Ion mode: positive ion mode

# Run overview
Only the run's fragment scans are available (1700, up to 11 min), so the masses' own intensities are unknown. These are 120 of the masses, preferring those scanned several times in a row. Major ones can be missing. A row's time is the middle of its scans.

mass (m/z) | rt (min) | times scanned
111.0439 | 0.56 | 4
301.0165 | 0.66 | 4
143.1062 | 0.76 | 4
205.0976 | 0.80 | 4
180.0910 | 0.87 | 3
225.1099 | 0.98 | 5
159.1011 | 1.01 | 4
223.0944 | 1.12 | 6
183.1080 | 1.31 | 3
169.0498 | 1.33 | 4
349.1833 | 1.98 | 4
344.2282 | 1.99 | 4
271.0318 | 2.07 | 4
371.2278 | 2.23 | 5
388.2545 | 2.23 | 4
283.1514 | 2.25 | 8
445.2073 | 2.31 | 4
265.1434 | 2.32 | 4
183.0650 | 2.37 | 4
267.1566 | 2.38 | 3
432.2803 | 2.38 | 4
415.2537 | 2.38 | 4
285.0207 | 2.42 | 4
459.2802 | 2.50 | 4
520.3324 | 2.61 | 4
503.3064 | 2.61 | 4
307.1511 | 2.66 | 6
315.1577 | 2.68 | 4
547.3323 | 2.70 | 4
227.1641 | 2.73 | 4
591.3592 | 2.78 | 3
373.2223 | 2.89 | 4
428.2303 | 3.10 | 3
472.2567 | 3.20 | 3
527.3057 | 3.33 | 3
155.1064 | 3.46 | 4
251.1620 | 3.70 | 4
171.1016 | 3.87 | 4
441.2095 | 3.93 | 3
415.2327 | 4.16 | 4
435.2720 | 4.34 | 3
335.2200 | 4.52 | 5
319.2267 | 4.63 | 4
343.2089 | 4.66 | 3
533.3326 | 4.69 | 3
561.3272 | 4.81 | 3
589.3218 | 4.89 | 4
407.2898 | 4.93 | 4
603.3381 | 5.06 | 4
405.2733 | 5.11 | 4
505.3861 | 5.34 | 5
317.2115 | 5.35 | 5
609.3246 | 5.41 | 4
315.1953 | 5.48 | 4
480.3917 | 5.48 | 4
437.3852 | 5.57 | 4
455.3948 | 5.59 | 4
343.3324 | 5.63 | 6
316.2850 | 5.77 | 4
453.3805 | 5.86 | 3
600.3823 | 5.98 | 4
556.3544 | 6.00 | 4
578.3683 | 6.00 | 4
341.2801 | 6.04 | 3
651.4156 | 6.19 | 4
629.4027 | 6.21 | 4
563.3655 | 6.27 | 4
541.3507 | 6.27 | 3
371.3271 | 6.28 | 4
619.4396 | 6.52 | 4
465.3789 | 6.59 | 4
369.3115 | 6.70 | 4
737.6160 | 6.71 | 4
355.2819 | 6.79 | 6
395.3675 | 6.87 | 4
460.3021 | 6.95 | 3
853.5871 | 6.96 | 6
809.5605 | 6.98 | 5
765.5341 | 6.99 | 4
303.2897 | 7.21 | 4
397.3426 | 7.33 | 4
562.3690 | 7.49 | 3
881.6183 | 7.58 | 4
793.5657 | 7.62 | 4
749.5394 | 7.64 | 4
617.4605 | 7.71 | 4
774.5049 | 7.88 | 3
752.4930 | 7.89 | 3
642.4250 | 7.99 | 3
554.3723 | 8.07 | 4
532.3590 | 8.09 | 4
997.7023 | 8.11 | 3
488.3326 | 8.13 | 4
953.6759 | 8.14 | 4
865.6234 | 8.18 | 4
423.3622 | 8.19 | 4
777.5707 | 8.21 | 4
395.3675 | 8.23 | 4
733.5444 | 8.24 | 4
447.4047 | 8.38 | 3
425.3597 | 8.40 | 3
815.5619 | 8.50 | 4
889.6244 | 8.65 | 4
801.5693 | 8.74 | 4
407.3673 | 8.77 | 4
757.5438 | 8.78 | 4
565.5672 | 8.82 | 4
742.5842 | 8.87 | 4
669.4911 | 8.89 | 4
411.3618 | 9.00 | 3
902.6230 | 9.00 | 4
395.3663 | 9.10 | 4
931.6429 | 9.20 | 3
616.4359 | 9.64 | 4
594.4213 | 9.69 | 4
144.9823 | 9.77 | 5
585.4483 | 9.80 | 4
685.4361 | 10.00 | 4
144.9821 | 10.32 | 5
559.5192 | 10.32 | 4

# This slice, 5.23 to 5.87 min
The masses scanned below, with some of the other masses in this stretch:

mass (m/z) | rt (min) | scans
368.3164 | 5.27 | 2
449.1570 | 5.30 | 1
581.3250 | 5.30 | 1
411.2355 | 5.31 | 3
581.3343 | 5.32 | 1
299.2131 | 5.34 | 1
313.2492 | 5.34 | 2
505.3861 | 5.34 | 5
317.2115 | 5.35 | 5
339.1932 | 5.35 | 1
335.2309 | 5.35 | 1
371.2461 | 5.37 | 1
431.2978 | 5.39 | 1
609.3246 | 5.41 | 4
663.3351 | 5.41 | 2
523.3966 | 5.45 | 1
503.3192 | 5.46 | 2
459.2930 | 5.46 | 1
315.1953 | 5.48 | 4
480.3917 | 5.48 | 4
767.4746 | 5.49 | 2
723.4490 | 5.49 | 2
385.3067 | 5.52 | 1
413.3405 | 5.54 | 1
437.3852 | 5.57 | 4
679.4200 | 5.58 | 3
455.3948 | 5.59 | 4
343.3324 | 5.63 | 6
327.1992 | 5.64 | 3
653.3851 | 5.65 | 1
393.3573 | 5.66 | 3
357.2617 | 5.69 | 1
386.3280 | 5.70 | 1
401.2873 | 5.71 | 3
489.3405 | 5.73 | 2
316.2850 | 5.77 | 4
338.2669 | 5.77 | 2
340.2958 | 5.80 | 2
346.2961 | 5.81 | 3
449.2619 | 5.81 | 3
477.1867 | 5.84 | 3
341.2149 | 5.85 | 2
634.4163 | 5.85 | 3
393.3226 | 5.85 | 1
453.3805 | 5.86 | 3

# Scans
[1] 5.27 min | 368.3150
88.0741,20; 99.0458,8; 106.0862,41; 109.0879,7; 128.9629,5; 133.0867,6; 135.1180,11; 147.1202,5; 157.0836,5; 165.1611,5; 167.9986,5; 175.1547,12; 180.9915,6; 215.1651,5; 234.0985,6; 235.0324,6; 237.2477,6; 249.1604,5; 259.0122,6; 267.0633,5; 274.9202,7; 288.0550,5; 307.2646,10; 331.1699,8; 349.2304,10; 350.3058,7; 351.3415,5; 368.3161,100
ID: Probably FA 18:2 amide of diethanolamine, C22H41NO3, as [M+H]+.

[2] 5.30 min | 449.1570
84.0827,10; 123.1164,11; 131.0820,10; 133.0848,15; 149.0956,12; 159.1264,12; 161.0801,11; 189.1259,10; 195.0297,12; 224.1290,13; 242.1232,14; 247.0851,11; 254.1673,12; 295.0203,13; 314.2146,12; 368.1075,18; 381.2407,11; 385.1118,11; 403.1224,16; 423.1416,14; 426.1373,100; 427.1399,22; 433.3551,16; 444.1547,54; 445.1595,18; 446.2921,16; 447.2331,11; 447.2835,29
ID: Low-mass fragments fit 123.1164 C9H15+.

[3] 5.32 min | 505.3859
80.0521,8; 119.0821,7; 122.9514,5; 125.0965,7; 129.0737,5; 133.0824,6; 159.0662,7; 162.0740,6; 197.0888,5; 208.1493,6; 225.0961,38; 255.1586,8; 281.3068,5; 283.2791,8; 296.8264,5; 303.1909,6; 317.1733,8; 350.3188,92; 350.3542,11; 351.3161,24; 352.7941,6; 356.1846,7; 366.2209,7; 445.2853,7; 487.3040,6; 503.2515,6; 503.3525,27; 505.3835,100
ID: Low-mass fragments fit 159.0662 C8H7N4+, 125.0965 C8H13O+.

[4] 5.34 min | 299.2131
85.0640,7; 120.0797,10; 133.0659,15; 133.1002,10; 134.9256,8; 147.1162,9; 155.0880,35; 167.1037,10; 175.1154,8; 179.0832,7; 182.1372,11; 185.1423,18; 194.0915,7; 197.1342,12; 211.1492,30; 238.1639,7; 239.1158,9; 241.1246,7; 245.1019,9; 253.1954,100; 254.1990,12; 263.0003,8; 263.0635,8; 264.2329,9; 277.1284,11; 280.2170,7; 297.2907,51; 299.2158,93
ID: Low-mass fragments fit 147.1162 C11H15+.

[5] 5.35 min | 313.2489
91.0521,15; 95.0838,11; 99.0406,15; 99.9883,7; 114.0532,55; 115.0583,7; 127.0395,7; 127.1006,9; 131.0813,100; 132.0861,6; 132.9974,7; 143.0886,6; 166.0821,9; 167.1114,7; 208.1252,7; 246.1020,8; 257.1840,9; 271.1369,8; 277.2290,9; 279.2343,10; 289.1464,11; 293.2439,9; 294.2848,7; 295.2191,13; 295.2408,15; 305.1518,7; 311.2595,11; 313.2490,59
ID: Best ion formula, uncertain: C17H33N2O3+.

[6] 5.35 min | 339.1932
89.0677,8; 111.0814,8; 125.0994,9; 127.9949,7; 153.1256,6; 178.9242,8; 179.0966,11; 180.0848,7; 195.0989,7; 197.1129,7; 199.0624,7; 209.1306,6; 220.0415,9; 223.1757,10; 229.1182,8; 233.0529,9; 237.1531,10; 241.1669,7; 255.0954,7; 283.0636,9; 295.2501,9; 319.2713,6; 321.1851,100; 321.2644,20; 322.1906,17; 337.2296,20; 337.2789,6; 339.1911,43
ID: Ion C20H28NaO3+, likely [M+Na]+ of C20H28O3; structure open.

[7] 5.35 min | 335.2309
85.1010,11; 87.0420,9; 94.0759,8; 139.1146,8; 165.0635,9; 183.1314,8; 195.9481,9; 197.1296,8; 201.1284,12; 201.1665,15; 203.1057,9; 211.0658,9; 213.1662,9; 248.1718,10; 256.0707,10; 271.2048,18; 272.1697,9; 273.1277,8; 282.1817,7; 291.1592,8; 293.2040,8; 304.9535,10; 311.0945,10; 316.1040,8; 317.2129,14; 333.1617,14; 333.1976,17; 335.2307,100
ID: Best ion formula, uncertain: C17H32N2NaO3+. Another ion of the same compound would help confirm this.

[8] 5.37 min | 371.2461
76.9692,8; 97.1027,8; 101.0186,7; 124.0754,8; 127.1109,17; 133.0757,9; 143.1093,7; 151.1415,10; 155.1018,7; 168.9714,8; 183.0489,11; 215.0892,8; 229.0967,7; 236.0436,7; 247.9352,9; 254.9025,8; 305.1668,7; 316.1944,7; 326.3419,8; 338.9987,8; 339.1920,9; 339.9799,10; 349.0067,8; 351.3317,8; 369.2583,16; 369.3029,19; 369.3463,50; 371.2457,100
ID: Low-mass fragments fit 133.0757 C8H9N2+, 124.0754 C7H10NO+.

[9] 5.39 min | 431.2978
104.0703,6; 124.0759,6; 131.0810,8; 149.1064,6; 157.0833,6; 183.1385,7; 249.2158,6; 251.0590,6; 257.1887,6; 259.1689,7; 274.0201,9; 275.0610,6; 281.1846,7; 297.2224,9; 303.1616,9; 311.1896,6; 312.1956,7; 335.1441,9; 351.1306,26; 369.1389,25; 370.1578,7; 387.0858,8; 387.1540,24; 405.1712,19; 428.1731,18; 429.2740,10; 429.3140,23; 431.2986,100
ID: Low-mass fragments fit 149.1064 C9H13N2+, 131.0810 C5H11N2O2+, 124.0759 C7H10NO+, 104.0703 C4H10NO2+.

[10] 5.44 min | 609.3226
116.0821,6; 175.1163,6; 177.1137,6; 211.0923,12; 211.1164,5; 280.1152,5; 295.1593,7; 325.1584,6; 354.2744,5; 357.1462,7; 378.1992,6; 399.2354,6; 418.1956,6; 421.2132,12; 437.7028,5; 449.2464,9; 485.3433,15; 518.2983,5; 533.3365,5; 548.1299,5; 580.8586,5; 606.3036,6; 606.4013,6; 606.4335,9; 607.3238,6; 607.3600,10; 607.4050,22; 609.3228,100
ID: Best ion formula, uncertain: C30H50NaO11+. Another ion of the same compound would help confirm this.

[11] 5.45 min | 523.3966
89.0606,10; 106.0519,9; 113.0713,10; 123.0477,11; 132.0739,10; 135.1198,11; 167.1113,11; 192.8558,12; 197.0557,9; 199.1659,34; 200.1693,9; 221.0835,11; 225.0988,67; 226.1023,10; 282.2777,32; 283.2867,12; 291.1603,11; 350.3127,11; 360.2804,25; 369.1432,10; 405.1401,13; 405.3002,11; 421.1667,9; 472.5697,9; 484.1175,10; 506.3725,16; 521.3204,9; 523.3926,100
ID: Low-mass fragments fit 113.0713 C5H9N2O+.

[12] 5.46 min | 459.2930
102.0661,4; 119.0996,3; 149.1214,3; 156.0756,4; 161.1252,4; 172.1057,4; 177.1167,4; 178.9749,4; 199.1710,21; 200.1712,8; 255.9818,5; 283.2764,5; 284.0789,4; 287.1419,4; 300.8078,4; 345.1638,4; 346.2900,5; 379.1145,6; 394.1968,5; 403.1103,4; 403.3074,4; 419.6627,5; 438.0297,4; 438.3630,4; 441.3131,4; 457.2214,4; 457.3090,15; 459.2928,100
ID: Best ion formula, uncertain: C22H44NaO8+.

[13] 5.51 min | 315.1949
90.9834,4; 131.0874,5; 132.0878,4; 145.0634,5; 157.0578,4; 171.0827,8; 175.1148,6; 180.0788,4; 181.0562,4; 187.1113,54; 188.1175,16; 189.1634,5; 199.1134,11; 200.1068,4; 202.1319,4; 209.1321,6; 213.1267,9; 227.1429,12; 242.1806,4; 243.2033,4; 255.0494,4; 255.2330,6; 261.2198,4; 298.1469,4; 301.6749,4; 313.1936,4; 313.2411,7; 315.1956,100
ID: [M+H]+ of C20H26O3; a weak lead is CC(C)c1ccc2c(c1)C(=O)CC1C(C)(C(=O)O)CCCC21C or something close to it.
Fragment ions: 227.1429 C16H19O+ loss of C4H8O2 | 213.1267 C15H17O+ loss of C5H10O2 | 209.1321 C16H17+ loss of C4H10O3 | 189.1634 C14H21+ loss of C6H6O3 | 187.1113 C13H15O+ loss of C7H12O2
Ranked candidates for C20H26O3 [M+H]+: CC(C)c1ccc2c(c1)C(=O)CC1C(C)(C(=O)O)CCCC21C: 0.45 | CC(C)c1ccc2c(c1)C(=O)CC1C(C)(OC=O)CCCC21C: 0.05 | other: 0.50

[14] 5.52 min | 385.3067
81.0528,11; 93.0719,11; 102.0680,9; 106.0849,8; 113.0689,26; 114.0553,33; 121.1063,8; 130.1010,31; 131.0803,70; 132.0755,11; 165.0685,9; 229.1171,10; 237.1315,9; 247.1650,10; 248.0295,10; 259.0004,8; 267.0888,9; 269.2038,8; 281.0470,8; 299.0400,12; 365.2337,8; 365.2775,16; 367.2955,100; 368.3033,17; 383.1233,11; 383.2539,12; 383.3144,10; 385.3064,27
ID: Best ion formula, uncertain: C21H41N2O4+.
Fragment ions: 385.3064 C21H41N2O4+ precursor | 367.2955 C21H39N2O3+ loss of H2O | 247.1650 C11H23N2O4+ loss of C10H18 | 229.1171 C10H17N2O4+ loss of C11H24 | 131.0803 C5H11N2O2+ | 114.0553 C5H8NO2+

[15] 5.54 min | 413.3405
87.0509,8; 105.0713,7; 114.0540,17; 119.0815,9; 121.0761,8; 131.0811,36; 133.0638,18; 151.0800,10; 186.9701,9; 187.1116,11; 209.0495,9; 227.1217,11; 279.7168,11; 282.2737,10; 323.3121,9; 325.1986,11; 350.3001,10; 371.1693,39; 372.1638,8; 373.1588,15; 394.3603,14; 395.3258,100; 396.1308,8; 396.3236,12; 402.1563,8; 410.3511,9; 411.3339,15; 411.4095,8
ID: Best ion formula, uncertain: C28H45O2+.

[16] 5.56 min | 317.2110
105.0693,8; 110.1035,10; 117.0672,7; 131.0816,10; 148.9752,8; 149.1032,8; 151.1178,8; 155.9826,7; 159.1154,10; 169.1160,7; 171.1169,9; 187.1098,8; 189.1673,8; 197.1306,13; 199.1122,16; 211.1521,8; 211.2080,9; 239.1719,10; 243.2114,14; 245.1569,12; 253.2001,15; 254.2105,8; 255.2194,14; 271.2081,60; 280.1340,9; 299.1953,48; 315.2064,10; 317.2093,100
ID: This mass peaks at the same time as that of scan 6, and the two masses fit one molecule, C20H28O3, as [M+Na]+ there and [M+H]+ here. So this ion is probably C20H29O3+.

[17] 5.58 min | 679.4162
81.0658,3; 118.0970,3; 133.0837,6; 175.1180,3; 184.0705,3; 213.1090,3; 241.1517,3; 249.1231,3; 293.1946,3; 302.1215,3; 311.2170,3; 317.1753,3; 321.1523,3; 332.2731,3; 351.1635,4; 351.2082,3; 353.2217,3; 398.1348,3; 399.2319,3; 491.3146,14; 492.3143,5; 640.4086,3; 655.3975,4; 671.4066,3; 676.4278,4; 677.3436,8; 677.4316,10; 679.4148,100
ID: Best ion formula, uncertain: C39H60NaO8+. This scan alone may not settle the call.

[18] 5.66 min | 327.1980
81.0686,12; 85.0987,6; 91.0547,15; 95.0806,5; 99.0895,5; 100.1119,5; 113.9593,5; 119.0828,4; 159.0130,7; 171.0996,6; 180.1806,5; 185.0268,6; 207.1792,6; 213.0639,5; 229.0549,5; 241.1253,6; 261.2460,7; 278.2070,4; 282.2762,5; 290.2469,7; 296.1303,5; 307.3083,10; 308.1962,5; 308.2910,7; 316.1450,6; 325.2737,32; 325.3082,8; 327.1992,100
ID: Best ion formula, uncertain: C18H31O3S+. This scan alone may not settle the call.

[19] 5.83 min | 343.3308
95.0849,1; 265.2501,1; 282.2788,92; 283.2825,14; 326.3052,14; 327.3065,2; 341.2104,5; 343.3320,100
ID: Ion C20H43N2O2+, likely [M+H]+ of C20H42N2O2; structure open.
Fragment ions: 343.3320 C20H43N2O2+ precursor | 326.3052 C20H40NO2+ loss of NH3 | 282.2788 C18H36NO+ loss of C2H7NO

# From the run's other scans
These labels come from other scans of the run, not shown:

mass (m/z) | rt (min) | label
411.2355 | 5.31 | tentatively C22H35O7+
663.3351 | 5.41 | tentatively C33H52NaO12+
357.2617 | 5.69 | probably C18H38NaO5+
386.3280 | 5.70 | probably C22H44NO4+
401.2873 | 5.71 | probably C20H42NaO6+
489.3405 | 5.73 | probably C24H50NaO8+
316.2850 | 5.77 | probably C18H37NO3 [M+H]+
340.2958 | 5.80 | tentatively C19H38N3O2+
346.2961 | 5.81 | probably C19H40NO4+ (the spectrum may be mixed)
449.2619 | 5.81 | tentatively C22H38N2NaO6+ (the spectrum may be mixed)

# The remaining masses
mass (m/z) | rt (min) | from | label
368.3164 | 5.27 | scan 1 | likely FA 18:2 amide of diethanolamine, C22H41NO3 [M+H]+, usually a lab contaminant
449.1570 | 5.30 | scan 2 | unassigned
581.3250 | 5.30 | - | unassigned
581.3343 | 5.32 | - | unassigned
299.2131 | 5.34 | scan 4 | unassigned
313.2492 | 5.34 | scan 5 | tentatively C17H33N2O3+
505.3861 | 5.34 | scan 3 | unassigned
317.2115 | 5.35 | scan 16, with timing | probably [M+H]+ of the molecule that gives 339.1932 (C20H28O3)
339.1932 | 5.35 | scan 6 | probably C20H28O3 [M+Na]+
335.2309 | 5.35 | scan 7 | tentatively C17H32N2NaO3+
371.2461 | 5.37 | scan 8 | unassigned
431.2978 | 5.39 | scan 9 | unassigned
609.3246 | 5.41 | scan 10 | tentatively C30H50NaO11+
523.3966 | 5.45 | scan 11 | unassigned
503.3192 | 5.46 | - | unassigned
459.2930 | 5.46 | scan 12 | tentatively C22H44NaO8+
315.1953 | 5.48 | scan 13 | tentatively CC(C)c1ccc2c(c1)C(=O)CC1C(C)(C(=O)O)CCCC21C or an isomer, C20H26O3 [M+H]+
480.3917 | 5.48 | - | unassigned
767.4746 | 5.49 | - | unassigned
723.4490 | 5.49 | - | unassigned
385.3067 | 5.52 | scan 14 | tentatively C21H41N2O4+
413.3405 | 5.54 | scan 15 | tentatively C28H45O2+
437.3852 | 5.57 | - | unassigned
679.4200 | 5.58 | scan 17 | tentatively C39H60NaO8+
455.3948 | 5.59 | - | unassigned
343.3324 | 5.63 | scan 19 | probably C20H42N2O2 [M+H]+
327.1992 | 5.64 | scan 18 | tentatively C18H31O3S+
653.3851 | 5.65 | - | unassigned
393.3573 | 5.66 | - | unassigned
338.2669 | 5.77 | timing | probably [M+Na]+ of the molecule that gives 316.2850 (C18H37NO3)
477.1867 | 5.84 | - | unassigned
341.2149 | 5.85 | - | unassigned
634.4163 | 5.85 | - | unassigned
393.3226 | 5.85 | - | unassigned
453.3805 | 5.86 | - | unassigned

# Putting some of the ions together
- At 5.35 min, 2 masses probably come from one molecule, C20H28O3: 339.1932 [M+Na]+ and 317.2115 [M+H]+.
- At 5.77 min, 2 masses probably come from one molecule, C18H37NO3: 316.2850 [M+H]+ and 338.2669 [M+Na]+.